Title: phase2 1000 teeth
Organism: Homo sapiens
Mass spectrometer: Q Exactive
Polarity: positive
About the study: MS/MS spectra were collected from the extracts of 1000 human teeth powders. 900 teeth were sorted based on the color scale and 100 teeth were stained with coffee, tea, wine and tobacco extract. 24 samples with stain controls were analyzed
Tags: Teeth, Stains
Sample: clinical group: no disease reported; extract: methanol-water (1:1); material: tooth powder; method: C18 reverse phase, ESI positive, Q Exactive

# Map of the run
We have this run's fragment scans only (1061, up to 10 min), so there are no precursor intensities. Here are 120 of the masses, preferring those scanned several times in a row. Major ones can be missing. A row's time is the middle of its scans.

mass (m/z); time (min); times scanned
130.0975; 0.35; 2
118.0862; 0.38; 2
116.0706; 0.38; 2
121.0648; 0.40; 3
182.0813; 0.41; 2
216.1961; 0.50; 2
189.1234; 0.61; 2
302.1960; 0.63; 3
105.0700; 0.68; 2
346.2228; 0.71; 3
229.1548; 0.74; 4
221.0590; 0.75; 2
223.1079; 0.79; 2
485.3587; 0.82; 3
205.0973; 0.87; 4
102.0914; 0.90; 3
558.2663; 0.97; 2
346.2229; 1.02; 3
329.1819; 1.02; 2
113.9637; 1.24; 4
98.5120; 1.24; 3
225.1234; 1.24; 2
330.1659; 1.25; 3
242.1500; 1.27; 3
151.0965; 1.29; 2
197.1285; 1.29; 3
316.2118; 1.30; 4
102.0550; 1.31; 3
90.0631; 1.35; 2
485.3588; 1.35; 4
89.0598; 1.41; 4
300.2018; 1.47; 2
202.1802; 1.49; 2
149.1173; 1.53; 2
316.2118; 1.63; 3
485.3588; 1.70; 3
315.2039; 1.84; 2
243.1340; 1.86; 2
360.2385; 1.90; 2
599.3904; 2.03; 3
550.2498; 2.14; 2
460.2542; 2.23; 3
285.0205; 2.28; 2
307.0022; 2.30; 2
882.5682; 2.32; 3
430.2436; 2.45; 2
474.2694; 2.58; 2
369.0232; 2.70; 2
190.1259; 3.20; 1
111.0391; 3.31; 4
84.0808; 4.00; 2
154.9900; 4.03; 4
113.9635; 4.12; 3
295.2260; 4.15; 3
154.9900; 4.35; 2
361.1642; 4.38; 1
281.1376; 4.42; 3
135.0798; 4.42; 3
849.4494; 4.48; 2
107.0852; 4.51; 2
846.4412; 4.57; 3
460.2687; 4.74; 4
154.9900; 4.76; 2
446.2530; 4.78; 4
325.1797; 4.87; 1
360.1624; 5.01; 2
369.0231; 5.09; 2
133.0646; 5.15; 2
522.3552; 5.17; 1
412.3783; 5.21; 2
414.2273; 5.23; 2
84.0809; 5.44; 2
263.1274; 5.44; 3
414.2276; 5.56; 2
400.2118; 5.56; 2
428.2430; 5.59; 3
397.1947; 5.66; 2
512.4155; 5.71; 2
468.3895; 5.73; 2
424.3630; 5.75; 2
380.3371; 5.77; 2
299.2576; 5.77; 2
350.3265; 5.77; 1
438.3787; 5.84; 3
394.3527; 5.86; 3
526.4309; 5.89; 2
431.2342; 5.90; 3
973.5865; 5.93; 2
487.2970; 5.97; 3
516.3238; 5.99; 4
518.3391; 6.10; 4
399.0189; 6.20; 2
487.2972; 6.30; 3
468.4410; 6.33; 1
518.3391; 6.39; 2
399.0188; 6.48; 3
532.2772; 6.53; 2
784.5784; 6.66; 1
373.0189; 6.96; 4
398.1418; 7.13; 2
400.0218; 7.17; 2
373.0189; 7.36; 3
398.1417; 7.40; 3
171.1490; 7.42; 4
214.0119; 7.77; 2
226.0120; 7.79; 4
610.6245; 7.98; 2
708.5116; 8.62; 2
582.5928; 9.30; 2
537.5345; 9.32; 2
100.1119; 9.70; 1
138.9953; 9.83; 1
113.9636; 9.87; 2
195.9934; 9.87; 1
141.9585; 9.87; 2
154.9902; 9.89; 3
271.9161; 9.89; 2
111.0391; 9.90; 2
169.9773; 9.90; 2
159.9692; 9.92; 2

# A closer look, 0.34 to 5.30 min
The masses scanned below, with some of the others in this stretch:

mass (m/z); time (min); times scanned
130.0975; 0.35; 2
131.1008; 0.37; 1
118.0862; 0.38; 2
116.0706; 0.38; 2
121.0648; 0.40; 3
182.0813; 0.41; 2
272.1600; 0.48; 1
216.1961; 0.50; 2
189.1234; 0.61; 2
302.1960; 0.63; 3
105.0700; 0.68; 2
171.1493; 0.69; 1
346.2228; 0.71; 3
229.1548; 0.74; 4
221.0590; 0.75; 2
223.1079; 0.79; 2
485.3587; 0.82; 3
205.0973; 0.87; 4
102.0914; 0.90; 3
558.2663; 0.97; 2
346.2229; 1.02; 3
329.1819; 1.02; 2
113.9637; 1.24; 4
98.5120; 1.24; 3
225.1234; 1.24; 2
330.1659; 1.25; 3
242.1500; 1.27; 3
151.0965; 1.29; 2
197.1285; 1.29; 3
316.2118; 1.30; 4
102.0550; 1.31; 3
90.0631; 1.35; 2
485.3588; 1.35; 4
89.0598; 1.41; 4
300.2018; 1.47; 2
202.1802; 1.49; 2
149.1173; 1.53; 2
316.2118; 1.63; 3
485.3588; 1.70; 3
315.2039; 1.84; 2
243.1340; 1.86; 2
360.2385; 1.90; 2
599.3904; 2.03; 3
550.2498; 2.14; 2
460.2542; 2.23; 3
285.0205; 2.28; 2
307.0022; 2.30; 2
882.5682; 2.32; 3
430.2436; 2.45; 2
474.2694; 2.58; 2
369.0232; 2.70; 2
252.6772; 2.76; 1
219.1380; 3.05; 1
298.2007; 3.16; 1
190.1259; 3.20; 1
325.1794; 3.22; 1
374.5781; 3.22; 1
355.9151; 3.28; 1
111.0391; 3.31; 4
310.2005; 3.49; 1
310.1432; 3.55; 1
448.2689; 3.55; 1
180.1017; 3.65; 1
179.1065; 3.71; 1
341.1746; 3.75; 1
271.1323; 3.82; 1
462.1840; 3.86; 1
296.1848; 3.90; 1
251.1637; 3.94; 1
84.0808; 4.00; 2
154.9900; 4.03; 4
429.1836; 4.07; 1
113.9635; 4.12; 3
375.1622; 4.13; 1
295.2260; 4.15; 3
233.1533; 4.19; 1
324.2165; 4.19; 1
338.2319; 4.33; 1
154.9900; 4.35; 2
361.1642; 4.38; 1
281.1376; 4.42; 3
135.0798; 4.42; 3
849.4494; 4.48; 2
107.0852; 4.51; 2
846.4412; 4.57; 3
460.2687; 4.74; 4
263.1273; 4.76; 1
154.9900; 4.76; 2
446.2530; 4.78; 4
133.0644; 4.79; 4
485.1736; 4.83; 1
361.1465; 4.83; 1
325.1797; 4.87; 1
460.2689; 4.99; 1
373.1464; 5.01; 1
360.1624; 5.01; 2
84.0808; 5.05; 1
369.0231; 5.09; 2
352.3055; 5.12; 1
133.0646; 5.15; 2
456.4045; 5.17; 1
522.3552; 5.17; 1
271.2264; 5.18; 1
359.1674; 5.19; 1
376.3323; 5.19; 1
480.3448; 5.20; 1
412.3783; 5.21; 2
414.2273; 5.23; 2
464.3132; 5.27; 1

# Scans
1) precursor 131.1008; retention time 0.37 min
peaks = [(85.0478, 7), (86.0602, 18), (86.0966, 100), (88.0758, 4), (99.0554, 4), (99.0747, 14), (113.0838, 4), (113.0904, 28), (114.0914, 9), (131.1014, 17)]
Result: The ion is C5H12N3O+. What was isolated is the M+1 isotope of that ion.

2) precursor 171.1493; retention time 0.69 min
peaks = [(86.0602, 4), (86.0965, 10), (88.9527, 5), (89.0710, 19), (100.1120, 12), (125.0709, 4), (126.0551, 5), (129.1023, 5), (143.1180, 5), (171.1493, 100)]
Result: C9H19N2O+; most likely C9H18N2O as [M+H]+. No structure assigned.
Peaks:
  171.1493 precursor
  143.1180 C7H15N2O+ loss of C2H4
  129.1023 C6H13N2O+ loss of C3H6
  100.1120 C6H14N+ loss of C3H5NO
  89.0710 C3H9N2O+ loss of C6H10
  86.0965 C5H12N+ loss of C4H7NO
  86.0602 C4H8NO+ loss of C5H11N

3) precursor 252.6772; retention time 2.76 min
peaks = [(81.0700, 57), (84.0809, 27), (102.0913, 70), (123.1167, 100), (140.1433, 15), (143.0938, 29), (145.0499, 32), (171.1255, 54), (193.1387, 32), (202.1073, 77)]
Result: No confident match or formula.

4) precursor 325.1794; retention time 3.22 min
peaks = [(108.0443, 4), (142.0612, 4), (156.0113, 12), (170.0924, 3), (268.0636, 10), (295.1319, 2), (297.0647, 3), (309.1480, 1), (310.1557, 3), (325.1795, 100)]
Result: Low-mass fragments fit 108.0443 C6H6NO+.

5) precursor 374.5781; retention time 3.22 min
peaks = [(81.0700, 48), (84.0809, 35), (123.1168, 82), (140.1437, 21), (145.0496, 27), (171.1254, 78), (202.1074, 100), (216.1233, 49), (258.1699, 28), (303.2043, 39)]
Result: Low-mass fragments fit 140.1437 C9H18N+, 123.1168 C9H15+, 84.0809 C5H10N+, 81.0700 C6H9+. Possible markers: 84.0809 (lysine or pipecolate immonium).

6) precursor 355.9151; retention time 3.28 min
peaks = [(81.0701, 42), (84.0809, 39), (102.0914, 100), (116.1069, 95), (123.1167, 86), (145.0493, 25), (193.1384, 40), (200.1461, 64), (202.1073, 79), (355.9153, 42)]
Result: Low-mass fragments fit 123.1167 C9H15+, 116.1069 C6H14NO+, 102.0914 C5H12NO+, 84.0809 C5H10N+, 81.0701 C6H9+. Possible markers: 84.0809 (lysine or pipecolate immonium).

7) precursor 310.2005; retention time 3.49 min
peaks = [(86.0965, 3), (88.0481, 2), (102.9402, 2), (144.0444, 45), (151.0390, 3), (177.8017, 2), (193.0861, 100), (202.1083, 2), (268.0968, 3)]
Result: Tentative composition C17H28NO4+. A better scan would help confirm this.
Peaks:
  193.0861 C11H13O3+ loss of C6H15NO
  144.0444 C9H6NO+

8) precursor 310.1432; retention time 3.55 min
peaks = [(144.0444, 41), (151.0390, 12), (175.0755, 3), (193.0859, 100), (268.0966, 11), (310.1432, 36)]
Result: C19H20NO3+; most likely C19H19NO3 as [M+H]+. No structure assigned.
Chance of each structure for C19H19NO3 [M+H]+:
  CCCc1cc(-c2oncc2-c2ccccc2)c(O)cc1OC 13%
  not listed 87%
Peaks:
  310.1432 precursor
  268.0966 C16H14NO3+ loss of C3H6
  193.0859 C11H13O3+ loss of C8H7N
  151.0390 C8H7O3+ loss of C11H13N
  144.0444 C9H6NO+ loss of C10H14O2

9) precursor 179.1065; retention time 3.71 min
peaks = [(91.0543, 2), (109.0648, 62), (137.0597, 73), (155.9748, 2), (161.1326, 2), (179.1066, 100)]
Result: C11H15O2+; most likely C11H14O2 as [M+H]+. No structure assigned.
Peaks:
  179.1066 precursor
  137.0597 C8H9O2+ loss of C3H6
  109.0648 C7H9O+ loss of C4H6O

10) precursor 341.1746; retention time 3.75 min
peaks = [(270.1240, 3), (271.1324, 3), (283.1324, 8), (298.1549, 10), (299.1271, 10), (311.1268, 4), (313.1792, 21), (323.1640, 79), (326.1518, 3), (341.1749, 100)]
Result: The ion is C21H25O4+.
Peaks:
  341.1749 precursor
  323.1640 C21H23O3+ loss of H2O
  313.1792 C20H25O3+ loss of CO
  311.1268 C19H19O4+ loss of C2H6
  299.1271 C18H19O4+ loss of C3H6
  283.1324 C18H19O3+ loss of C3H6O

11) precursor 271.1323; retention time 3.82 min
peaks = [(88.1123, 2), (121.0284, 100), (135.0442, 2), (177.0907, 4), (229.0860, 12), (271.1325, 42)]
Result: The ion is C17H19O3+.
Peaks:
  271.1325 precursor
  229.0860 C14H13O3+ loss of C3H6
  121.0284 C7H5O2+ loss of C10H14O

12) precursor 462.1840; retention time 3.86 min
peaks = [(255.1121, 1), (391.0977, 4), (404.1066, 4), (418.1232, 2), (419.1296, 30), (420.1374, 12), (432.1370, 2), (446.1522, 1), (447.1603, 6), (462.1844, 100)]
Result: Precursor loses C3H6 to 420.1374. Ranked ion formulas (unconfirmed): C26H28N3O3S+ 0.78. If right, neutral C26H27N3O3S, [M+H]+. Under C26H28N3O3S+: assigned product ions: 446.1522 C25H24N3O3S+, 432.1370 C24H22N3O3S+, 420.1374 C23H22N3O3S+, 418.1232 C23H20N3O3S+, 404.1066 C22H18N3O3S+, 255.1121 C15H15N2O2+.

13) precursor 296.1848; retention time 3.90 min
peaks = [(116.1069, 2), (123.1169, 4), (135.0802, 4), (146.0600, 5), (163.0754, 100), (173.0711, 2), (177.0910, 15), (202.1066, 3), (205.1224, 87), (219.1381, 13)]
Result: Tentative composition C16H26NO4+.
Peaks:
  219.1381 C14H19O2+ loss of C2H7NO2
  205.1224 C13H17O2+ loss of C3H9NO2
  177.0910 C11H13O2+ loss of C5H13NO2
  163.0754 C10H11O2+ loss of C6H15NO2

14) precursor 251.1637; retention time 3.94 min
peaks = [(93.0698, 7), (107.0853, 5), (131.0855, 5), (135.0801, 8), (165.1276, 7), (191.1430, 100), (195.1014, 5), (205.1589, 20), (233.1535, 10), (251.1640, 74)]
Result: The ion is C15H23O3+.
Peaks:
  251.1640 precursor
  233.1535 C15H21O2+ loss of H2O
  205.1589 C14H21O+ loss of CH2O2
  195.1014 C11H15O3+ loss of C4H8
  191.1430 C13H19O+ loss of C2H4O2
  165.1276 C11H17O+ loss of C4H6O2
  135.0801 C9H11O+ loss of C6H12O2
  131.0855 C10H11+ loss of C5H12O3
  107.0853 C8H11+ loss of C7H12O3
  93.0698 C7H9+ loss of C8H14O3

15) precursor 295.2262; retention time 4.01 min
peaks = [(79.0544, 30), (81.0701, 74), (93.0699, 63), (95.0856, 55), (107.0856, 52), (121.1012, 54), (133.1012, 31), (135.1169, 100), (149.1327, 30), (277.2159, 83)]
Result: The ion is C18H31O3+.
Peaks:
  277.2159 C18H29O2+ loss of H2O
  149.1327 C11H17+ loss of C7H14O3
  135.1169 C10H15+ loss of C8H16O3
  133.1012 C10H13+ loss of C8H18O3
  121.1012 C9H13+ loss of C9H18O3
  107.0856 C8H11+ loss of C10H20O3
  95.0856 C7H11+
  93.0699 C7H9+
  81.0701 C6H9+
  79.0544 C6H7+

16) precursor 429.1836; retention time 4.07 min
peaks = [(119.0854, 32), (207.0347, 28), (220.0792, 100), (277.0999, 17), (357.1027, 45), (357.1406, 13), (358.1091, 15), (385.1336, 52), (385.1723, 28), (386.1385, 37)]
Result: Low-mass fragments fit 119.0854 C9H11+. Ranked ion formulas (unconfirmed): C23H29N2O4S+ 0.44.

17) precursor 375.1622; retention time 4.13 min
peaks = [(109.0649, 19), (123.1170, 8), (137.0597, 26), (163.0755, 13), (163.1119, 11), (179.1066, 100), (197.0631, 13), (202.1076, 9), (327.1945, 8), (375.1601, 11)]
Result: Low-mass fragments fit 163.1119 C11H15O+, 123.1170 C9H15+, 109.0649 C7H9O+.

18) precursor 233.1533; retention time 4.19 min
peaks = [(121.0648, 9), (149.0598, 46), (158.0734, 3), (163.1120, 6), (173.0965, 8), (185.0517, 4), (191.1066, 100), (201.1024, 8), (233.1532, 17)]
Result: The ion is C15H21O2+.
Peaks:
  233.1532 precursor
  191.1066 C12H15O2+ loss of C3H6
  173.0965 C12H13O+ loss of C3H8O
  163.1120 C11H15O+ loss of C4H6O
  149.0598 C9H9O2+ loss of C6H12
  121.0648 C8H9O+ loss of C7H12O

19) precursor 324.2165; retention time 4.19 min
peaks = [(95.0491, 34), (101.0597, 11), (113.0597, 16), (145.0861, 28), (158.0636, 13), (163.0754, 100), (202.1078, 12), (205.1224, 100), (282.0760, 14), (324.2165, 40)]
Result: The ion is C18H30NO4+.
Peaks:
  324.2165 precursor
  205.1224 C13H17O2+ loss of C5H13NO2
  202.1078 C9H16NO4+ loss of C9H14
  163.0754 C10H11O2+ loss of C8H19NO2
  145.0861 C7H13O3+ loss of C11H17NO
  113.0597 C6H9O2+
  101.0597 C5H9O2+
  95.0491 C6H7O+

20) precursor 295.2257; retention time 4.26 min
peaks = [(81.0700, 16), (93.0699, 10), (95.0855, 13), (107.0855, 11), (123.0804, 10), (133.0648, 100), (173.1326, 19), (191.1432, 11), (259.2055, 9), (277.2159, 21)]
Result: The ion is C18H31O3+.
Peaks:
  277.2159 C18H29O2+ loss of H2O
  259.2055 C18H27O+ loss of 2 H2O
  191.1432 C13H19O+ loss of C5H12O2
  133.0648 C9H9O+
  123.0804 C8H11O+ loss of C10H20O2
  107.0855 C8H11+ loss of C10H20O3
  95.0855 C7H11+
  93.0699 C7H9+
  81.0700 C6H9+

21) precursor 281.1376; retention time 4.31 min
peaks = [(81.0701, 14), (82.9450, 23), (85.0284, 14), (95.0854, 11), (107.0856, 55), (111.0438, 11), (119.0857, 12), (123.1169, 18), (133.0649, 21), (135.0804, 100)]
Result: The ion is C15H21O5+.
Peaks:
  135.0804 C9H11O+ loss of C6H10O4
  133.0649 C9H9O+ loss of C6H12O4
  123.1169 C9H15+ loss of C6H6O5
  119.0857 C9H11+ loss of C6H10O5
  111.0438 C6H7O2+ loss of C9H14O3
  107.0856 C8H11+ loss of C7H10O5
  95.0854 C7H11+ loss of C8H10O5
  85.0284 C4H5O2+ loss of C11H16O3
  81.0701 C6H9+

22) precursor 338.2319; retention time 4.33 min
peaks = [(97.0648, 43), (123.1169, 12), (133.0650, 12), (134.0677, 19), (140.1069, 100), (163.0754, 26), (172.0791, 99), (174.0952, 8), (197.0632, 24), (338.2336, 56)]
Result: Tentative composition C19H32NO4+. A better scan would help confirm this.
Peaks:
  338.2336 precursor
  163.0754 C10H11O2+ loss of C9H21NO2
  140.1069 C8H14NO+ loss of C11H18O3
  133.0650 C9H9O+
  123.1169 C9H15+
  97.0648 C6H9O+

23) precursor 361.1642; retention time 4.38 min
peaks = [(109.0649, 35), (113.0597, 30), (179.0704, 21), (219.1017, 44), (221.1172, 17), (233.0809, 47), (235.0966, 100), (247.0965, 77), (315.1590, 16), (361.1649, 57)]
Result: The ion is C20H25O6+.
Peaks:
  361.1649 precursor
  315.1590 C19H23O4+ loss of CH2O2
  247.0965 C14H15O4+ loss of C6H10O2
  235.0966 C13H15O4+ loss of C7H10O2
  233.0809 C13H13O4+ loss of C7H12O2
  221.1172 C13H17O3+ loss of C7H8O3
  219.1017 C13H15O3+ loss of C7H10O3
  179.0704 C10H11O3+ loss of C10H14O3
  113.0597 C6H9O2+
  109.0649 C7H9O+

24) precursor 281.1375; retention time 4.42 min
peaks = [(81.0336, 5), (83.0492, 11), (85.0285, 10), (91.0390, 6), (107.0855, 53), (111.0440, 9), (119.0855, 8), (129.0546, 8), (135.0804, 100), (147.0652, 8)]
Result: The ion is C15H21O5+.
Chance of each structure for C15H22O6 [M+H-H2O]+:
  Cc1ccc(C2OC(CO)C(O)C(C(O)CO)O2)cc1C 9%
  Cc1ccc(C2OCC(O)C(C(O)C(O)CO)O2)c(C)c1 5%
  not listed 86%
Peaks:
  147.0652 C6H11O4+ loss of C9H10O
  135.0804 C9H11O+ loss of C6H10O4
  129.0546 C6H9O3+ loss of C9H12O2
  119.0855 C9H11+ loss of C6H10O5
  111.0440 C6H7O2+ loss of C9H14O3
  107.0855 C8H11+ loss of C7H10O5
  91.0390 C3H7O3+ loss of C12H14O2
  85.0285 C4H5O2+ loss of C11H16O3
  83.0492 C5H7O+ loss of C10H14O4
  81.0336 C5H5O+

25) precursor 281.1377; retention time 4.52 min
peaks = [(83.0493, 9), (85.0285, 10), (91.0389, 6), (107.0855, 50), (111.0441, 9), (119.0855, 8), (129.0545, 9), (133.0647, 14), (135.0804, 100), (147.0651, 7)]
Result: The ion is C15H21O5+.
Peaks:
  147.0651 C6H11O4+ loss of C9H10O
  135.0804 C9H11O+ loss of C6H10O4
  133.0647 C9H9O+ loss of C6H12O4
  129.0545 C6H9O3+ loss of C9H12O2
  119.0855 C9H11+ loss of C6H10O5
  111.0441 C6H7O2+ loss of C9H14O3
  107.0855 C8H11+ loss of C7H10O5
  91.0389 C3H7O3+ loss of C12H14O2
  85.0285 C4H5O2+ loss of C11H16O3
  83.0493 C5H7O+ loss of C10H14O4

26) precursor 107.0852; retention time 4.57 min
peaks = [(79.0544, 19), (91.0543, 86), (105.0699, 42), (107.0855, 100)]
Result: The ion is C8H11+.
Chance of each structure for C8H12O [M+H-H2O]+:
  2,5-dimethylcyclohexa-2,4-dien-1-ol, CC1=CC=C(C)C(O)C1 7%
  1,5-dimethylcyclohexa-2,4-dien-1-ol, CC1=CC=CC(C)(O)C1 6%
  1,4-dimethylcyclohexa-2,4-dien-1-ol, CC1=CCC(C)(O)C=C1 5%
  not listed 82%
Peaks:
  107.0855 precursor
  91.0543 C7H7+ loss of CH4
  79.0544 C6H7+ loss of C2H4

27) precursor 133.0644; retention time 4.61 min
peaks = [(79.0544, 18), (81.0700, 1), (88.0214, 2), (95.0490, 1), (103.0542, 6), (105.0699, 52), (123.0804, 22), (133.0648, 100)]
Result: The ion is C9H9O+.
Peaks:
  133.0648 precursor
  105.0699 C8H9+ loss of CO
  103.0542 C8H7+ loss of CH2O
  79.0544 C6H7+ loss of C3H2O

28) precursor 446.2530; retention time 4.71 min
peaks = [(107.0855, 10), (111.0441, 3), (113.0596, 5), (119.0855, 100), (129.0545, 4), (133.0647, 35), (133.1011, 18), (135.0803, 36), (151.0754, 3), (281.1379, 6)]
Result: C25H36NO6+; most likely C25H32O6 as [M+NH4]+. No structure assigned.
Chance of each structure for C25H32O6 [M+NH4]+:
  Cc1ccc(C2OC3COC(c4ccc(C(C)C)cc4)OC3C(C(O)CO)O2)cc1C 19%
  Cc1ccc(C2OCC3OC(c4ccc(C(C)C)cc4)OC(C(O)CO)C3O2)cc1C 10%
  Cc1ccc(C2OC(C(O)CO)C3OC(c4ccc(C)c(C)c4)OC(C)C3O2)cc1C 5%
  not listed 66%
Peaks:
  281.1379 C15H21O5+ loss of C10H15NO
  135.0803 C9H11O+
  133.1011 C10H13+
  133.0647 C9H9O+
  119.0855 C9H11+
  113.0596 C6H9O2+
  107.0855 C8H11+

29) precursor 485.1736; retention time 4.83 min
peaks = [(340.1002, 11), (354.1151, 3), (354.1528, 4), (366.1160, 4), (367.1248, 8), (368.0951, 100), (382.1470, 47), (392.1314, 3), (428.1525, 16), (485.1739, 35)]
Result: C25H29N2O6S+; most likely C25H28N2O6S as [M+H]+. No structure assigned.
Peaks:
  485.1739 precursor
  428.1525 C23H26NO5S+ loss of C2H3NO
  382.1470 C22H24NO3S+ loss of C3H5NO3
  368.0951 C20H18NO4S+ loss of C5H11NO2
  367.1248 C24H19N2S+
  366.1160 C21H20NO3S+ loss of C4H9NO3
  354.1528 C21H24NO2S+ loss of C4H5NO4
  340.1002 C19H18NO3S+ loss of C6H11NO3

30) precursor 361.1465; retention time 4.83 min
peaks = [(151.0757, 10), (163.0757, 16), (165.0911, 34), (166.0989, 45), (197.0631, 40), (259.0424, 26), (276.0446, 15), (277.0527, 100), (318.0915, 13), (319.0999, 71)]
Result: Formula C20H24O4S ([M+H]+), rings plus double bonds: 9. No structure assigned.
Peaks:
  319.0999 C17H19O4S+ loss of C3H6
  318.0915 C17H18O4S+•
  277.0527 C14H13O4S+ loss of C6H12
  276.0446 C14H12O4S+•
  259.0424 C14H11O3S+ loss of C6H14O
  197.0631 C10H13O2S+ loss of C10H12O2
  166.0989 C10H14O2+•
  165.0911 C10H13O2+ loss of C10H12O2S
  163.0757 C10H11O2+ loss of C10H14O2S
  151.0757 C9H11O2+

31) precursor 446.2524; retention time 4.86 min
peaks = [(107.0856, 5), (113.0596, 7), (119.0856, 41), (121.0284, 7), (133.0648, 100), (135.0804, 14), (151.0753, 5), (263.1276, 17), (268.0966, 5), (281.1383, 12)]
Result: C25H36NO6+; most likely C25H32O6 as [M+NH4]+. No structure assigned.
Chance of each structure for C25H32O6 [M+NH4]+:
  Cc1ccc(C2OC3COC(c4ccc(C(C)C)cc4)OC3C(C(O)CO)O2)cc1C 19%
  Cc1ccc(C2OCC3OC(c4ccc(C(C)C)cc4)OC(C(O)CO)C3O2)cc1C 10%
  Cc1ccc(C2OC(C(O)CO)C3OC(c4ccc(C)c(C)c4)OC(C)C3O2)cc1C 5%
  not listed 66%
Peaks:
  281.1383 C15H21O5+ loss of C10H15NO
  263.1276 C15H19O4+ loss of C10H17NO2
  151.0753 C9H11O2+
  135.0804 C9H11O+
  133.0648 C9H9O+
  121.0284 C7H5O2+
  119.0856 C9H11+
  113.0596 C6H9O2+
  107.0856 C8H11+

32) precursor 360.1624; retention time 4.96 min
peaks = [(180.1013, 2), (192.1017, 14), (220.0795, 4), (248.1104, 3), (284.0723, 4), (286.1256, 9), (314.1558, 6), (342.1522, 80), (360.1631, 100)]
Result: C20H26NO3S+; most likely C20H25NO3S as [M+H]+. No structure assigned.
Peaks:
  360.1631 precursor
  342.1522 C20H24NO2S+ loss of H2O
  286.1256 C17H20NOS+ loss of C3H6O2
  220.0795 C12H14NOS+ loss of C8H12O2
  192.1017 C11H14NO2+ loss of C9H12OS

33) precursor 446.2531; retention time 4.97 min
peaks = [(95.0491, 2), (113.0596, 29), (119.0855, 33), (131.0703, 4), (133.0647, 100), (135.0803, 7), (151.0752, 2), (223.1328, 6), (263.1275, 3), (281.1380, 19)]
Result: The ion is C25H36NO6+.
Peaks:
  281.1380 C15H21O5+ loss of C10H15NO
  223.1328 C13H19O3+
  135.0803 C9H11O+
  133.0647 C9H9O+
  131.0703 C6H11O3+
  119.0855 C9H11+
  113.0596 C6H9O2+

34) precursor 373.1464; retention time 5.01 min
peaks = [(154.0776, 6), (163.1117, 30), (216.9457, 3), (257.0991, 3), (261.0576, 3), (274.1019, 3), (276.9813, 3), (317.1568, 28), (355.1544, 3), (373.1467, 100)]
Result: Ranked ion formulas (unconfirmed): C21H25O4S+ 0.73; C15H26NaO9+ 0.14. Under C21H25O4S+: peaks explained: 317.1568 C19H25O2S+, 261.0576 C14H13O3S+, 257.0991 C16H17OS+, 163.1117 C11H15O+.

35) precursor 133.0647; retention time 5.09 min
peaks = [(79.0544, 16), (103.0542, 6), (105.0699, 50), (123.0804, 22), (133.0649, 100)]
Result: The ion is C9H9O+.
Peaks:
  133.0649 precursor
  105.0699 C8H9+ loss of CO
  103.0542 C8H7+ loss of CH2O
  79.0544 C6H7+ loss of C3H2O

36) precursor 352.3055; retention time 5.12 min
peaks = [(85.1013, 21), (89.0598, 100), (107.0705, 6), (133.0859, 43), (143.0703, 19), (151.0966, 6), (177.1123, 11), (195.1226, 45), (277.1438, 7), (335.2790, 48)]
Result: C18H42NO5+; most likely C18H38O5 as [M+NH4]+. No structure assigned.
Chance of each structure for C18H38O5 [M+NH4]+:
  2-[2-[2-(2-decoxyethoxy)ethoxy]ethoxy]ethanol, CCCCCCCCCCOCCOCCOCCOCCO 37%
  2-[2-[2-[2-(8-methylnonoxy)ethoxy]ethoxy]ethoxy]ethanol, CC(C)CCCCCCCOCCOCCOCCOCCO 5%
  not listed 58%
Peaks:
  335.2790 C18H39O5+ loss of NH3
  195.1226 C8H19O5+ loss of C10H23N
  151.0966 C6H15O4+
  143.0703 C7H11O3+
  107.0705 C4H11O3+
  85.1013 C6H13+

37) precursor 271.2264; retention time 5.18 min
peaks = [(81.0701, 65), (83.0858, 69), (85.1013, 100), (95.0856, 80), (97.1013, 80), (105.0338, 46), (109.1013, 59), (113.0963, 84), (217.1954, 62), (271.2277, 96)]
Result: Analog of FA 18:1;O2; mass difference -44.0262, -C2H4O. Formula C16H30O3, [M+H]+. Treat the relationship as a lead only.
Peaks:
  271.2277 precursor
  217.1954 C16H25+ loss of 3 H2O
  113.0963 C7H13O+ loss of C9H18O2
  109.1013 C8H13+ loss of C8H18O3
  97.1013 C7H13+ loss of C9H18O3
  95.0856 C7H11+ loss of C9H20O3
  85.1013 C6H13+ loss of C10H18O3
  83.0858 C6H11+ loss of C10H20O3
  81.0701 C6H9+ loss of C10H22O3

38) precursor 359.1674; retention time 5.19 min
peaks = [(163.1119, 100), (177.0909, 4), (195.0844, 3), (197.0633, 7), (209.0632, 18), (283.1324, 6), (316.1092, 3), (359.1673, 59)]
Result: Tentative composition C21H27O3S+.
Chance of each structure for C21H26O3S [M+H]+:
  CCc1cc(C)c(OCc2c(CC)cccc2OC(=O)SC)cc1C 34%
  CCc1cc(C)c(OCc2c(CC)cccc2OC(=S)OC)cc1C 7%
  CCOc1cccc(OC(C)=S)c1COc1cc(C)c(CC)cc1C 6%
  CCOc1cccc(SC(C)=O)c1COc1cc(C)c(CC)cc1C 4%
  CCC(=O)Sc1cccc(OC)c1COc1cc(C)c(CC)cc1C 3%
  not listed 46%
Peaks:
  359.1673 precursor
  283.1324 C18H19O3+ loss of C3H8S
  209.0632 C11H13O2S+ loss of C10H14O
  197.0633 C10H13O2S+ loss of C11H14O
  177.0909 C11H13O2+ loss of C10H14OS
  163.1119 C11H15O+ loss of C10H12O2S

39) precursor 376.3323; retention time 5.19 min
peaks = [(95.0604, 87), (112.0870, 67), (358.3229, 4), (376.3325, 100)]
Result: C23H42N3O+; most likely C23H41N3O as [M+H]+. No structure assigned.
Peaks:
  376.3325 precursor
  358.3229 C23H40N3+ loss of H2O
  112.0870 C5H10N3+
  95.0604 C5H7N2+

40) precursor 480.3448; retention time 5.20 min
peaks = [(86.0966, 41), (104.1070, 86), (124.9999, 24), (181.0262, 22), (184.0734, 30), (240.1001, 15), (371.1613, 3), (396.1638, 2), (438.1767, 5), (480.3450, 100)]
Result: C24H51NO6P+; most likely C24H50NO6P as [M+H]+. No structure assigned.
Peaks:
  480.3450 precursor
  240.1001 C8H19NO5P+
  184.0734 C5H15NO4P+
  181.0262 C5H10O5P+
  124.9999 C2H6O4P+
  104.1070 C5H14NO+
  86.0966 C5H12N+

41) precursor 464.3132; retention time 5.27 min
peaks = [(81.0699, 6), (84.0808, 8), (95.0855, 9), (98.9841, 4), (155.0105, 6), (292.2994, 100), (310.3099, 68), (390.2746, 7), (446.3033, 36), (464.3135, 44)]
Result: C23H47NO6P+; most likely C23H46NO6P as [M+H]+. No structure assigned.
Chance of each structure for C23H46NO6P [M+H]+:
  CCCCCC=CCC=CCCCCCCCCNCCOP(=O)(O)OCC(O)CO (in silico) 13%
  not listed 87%
Peaks:
  464.3135 precursor
  446.3033 C23H45NO5P+ loss of H2O
  310.3099 C20H40NO+ loss of C3H7O5P
  292.2994 C20H38N+ loss of C3H9O6P
  155.0105 C3H8O5P+
  98.9841 H4O4P+
  95.0855 C7H11+
  84.0808 C5H10N+
  81.0699 C6H9+

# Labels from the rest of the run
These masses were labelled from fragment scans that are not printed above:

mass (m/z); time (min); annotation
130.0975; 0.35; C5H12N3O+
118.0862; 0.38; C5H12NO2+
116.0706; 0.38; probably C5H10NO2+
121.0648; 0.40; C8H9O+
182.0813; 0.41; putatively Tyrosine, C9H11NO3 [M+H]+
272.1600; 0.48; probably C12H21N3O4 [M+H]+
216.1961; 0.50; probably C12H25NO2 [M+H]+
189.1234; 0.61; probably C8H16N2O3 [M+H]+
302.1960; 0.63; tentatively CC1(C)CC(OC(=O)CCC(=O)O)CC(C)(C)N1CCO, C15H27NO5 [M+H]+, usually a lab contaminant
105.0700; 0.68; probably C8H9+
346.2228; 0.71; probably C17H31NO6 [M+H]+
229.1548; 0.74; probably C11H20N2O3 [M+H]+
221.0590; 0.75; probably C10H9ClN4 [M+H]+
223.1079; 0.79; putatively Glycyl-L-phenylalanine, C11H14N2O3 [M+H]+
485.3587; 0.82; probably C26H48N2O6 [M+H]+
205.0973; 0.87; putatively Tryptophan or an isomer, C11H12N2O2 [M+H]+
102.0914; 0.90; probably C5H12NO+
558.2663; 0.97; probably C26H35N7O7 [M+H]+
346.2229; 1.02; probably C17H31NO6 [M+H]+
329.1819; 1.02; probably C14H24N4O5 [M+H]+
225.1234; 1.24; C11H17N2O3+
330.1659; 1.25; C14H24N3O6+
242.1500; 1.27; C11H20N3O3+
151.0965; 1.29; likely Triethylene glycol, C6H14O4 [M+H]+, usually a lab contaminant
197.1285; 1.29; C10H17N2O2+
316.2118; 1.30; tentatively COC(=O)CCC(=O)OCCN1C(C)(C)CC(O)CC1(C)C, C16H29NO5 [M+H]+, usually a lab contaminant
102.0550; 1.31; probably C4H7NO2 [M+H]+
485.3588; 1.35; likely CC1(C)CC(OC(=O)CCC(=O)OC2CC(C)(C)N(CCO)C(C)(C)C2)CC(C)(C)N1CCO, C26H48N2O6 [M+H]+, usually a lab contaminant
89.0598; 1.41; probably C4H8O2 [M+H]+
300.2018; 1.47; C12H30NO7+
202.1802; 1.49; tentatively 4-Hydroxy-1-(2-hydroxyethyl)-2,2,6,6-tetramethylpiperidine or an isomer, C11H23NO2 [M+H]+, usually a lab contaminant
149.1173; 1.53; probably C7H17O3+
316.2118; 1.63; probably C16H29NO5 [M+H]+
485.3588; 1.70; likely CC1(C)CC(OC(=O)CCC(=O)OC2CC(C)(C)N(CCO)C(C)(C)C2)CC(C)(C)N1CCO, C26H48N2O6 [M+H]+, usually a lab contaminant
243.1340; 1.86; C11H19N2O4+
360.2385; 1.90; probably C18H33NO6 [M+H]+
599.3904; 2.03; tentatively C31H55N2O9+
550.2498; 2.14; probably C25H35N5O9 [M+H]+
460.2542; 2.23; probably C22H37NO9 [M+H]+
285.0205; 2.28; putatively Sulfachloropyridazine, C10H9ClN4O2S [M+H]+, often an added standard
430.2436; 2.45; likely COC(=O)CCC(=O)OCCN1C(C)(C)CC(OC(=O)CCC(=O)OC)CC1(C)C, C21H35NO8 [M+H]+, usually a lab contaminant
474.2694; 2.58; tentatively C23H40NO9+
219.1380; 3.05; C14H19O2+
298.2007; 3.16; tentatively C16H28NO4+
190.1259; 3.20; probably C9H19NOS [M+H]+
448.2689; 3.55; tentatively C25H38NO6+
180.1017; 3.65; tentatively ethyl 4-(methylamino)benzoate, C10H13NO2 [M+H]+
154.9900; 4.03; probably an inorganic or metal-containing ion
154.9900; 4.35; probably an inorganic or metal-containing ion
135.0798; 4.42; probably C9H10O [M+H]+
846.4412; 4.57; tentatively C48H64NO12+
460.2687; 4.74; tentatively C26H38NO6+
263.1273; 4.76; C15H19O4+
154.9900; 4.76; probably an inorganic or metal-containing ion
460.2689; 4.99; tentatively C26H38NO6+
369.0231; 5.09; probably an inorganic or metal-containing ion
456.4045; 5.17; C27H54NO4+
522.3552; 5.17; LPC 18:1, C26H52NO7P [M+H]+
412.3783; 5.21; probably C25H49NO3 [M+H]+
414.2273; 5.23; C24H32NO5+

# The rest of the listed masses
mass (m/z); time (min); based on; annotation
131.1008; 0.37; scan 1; perhaps an isotope peak of C5H12N3O+
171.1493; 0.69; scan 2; probably C9H18N2O [M+H]+
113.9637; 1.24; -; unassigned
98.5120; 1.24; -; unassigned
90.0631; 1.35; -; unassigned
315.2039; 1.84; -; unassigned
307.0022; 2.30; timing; probably [M+Na]+ of the molecule that gives 285.0205 (putatively Sulfachloropyridazine), often an added standard
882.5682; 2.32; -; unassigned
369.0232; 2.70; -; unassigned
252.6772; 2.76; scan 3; unassigned
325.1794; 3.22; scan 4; unassigned
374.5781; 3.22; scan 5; unassigned
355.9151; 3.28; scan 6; unassigned
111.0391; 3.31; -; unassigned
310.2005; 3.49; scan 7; tentatively C17H28NO4+
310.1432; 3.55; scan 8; probably C19H19NO3 [M+H]+
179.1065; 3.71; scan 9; probably C11H14O2 [M+H]+
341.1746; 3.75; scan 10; C21H25O4+
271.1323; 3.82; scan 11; C17H19O3+
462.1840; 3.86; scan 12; unassigned
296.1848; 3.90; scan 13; tentatively C16H26NO4+
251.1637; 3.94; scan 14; C15H23O3+
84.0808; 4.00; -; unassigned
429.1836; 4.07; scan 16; unassigned
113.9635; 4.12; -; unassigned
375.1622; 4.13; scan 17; unassigned
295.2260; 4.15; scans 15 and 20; C18H31O3+
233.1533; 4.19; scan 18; C15H21O2+
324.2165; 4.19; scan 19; C18H30NO4+
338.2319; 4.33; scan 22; tentatively C19H32NO4+
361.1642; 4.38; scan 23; C20H25O6+
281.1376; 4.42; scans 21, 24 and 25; C15H21O5+
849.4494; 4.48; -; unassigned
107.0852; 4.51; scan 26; C8H11+
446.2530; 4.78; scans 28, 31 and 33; probably C25H32O6 [M+NH4]+
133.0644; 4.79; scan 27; C9H9O+
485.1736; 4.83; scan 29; probably C25H28N2O6S [M+H]+
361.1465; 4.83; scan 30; probably C20H24O4S [M+H]+
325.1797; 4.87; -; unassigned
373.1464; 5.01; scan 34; unassigned
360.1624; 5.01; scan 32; probably C20H25NO3S [M+H]+
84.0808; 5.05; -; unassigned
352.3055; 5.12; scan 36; probably C18H38O5 [M+NH4]+
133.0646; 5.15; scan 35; C9H9O+
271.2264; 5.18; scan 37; probably C16H30O3 [M+H]+
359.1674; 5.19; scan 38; tentatively C21H27O3S+
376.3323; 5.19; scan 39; probably C23H41N3O [M+H]+
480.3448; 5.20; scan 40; probably C24H50NO6P [M+H]+
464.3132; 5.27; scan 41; probably C23H46NO6P [M+H]+

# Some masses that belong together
- At 2.28 min, 2 masses probably come from one molecule, putatively Sulfachloropyridazine (C10H9ClN4O2S), often an added standard: 285.0205 [M+H]+ and 307.0022 [M+Na]+.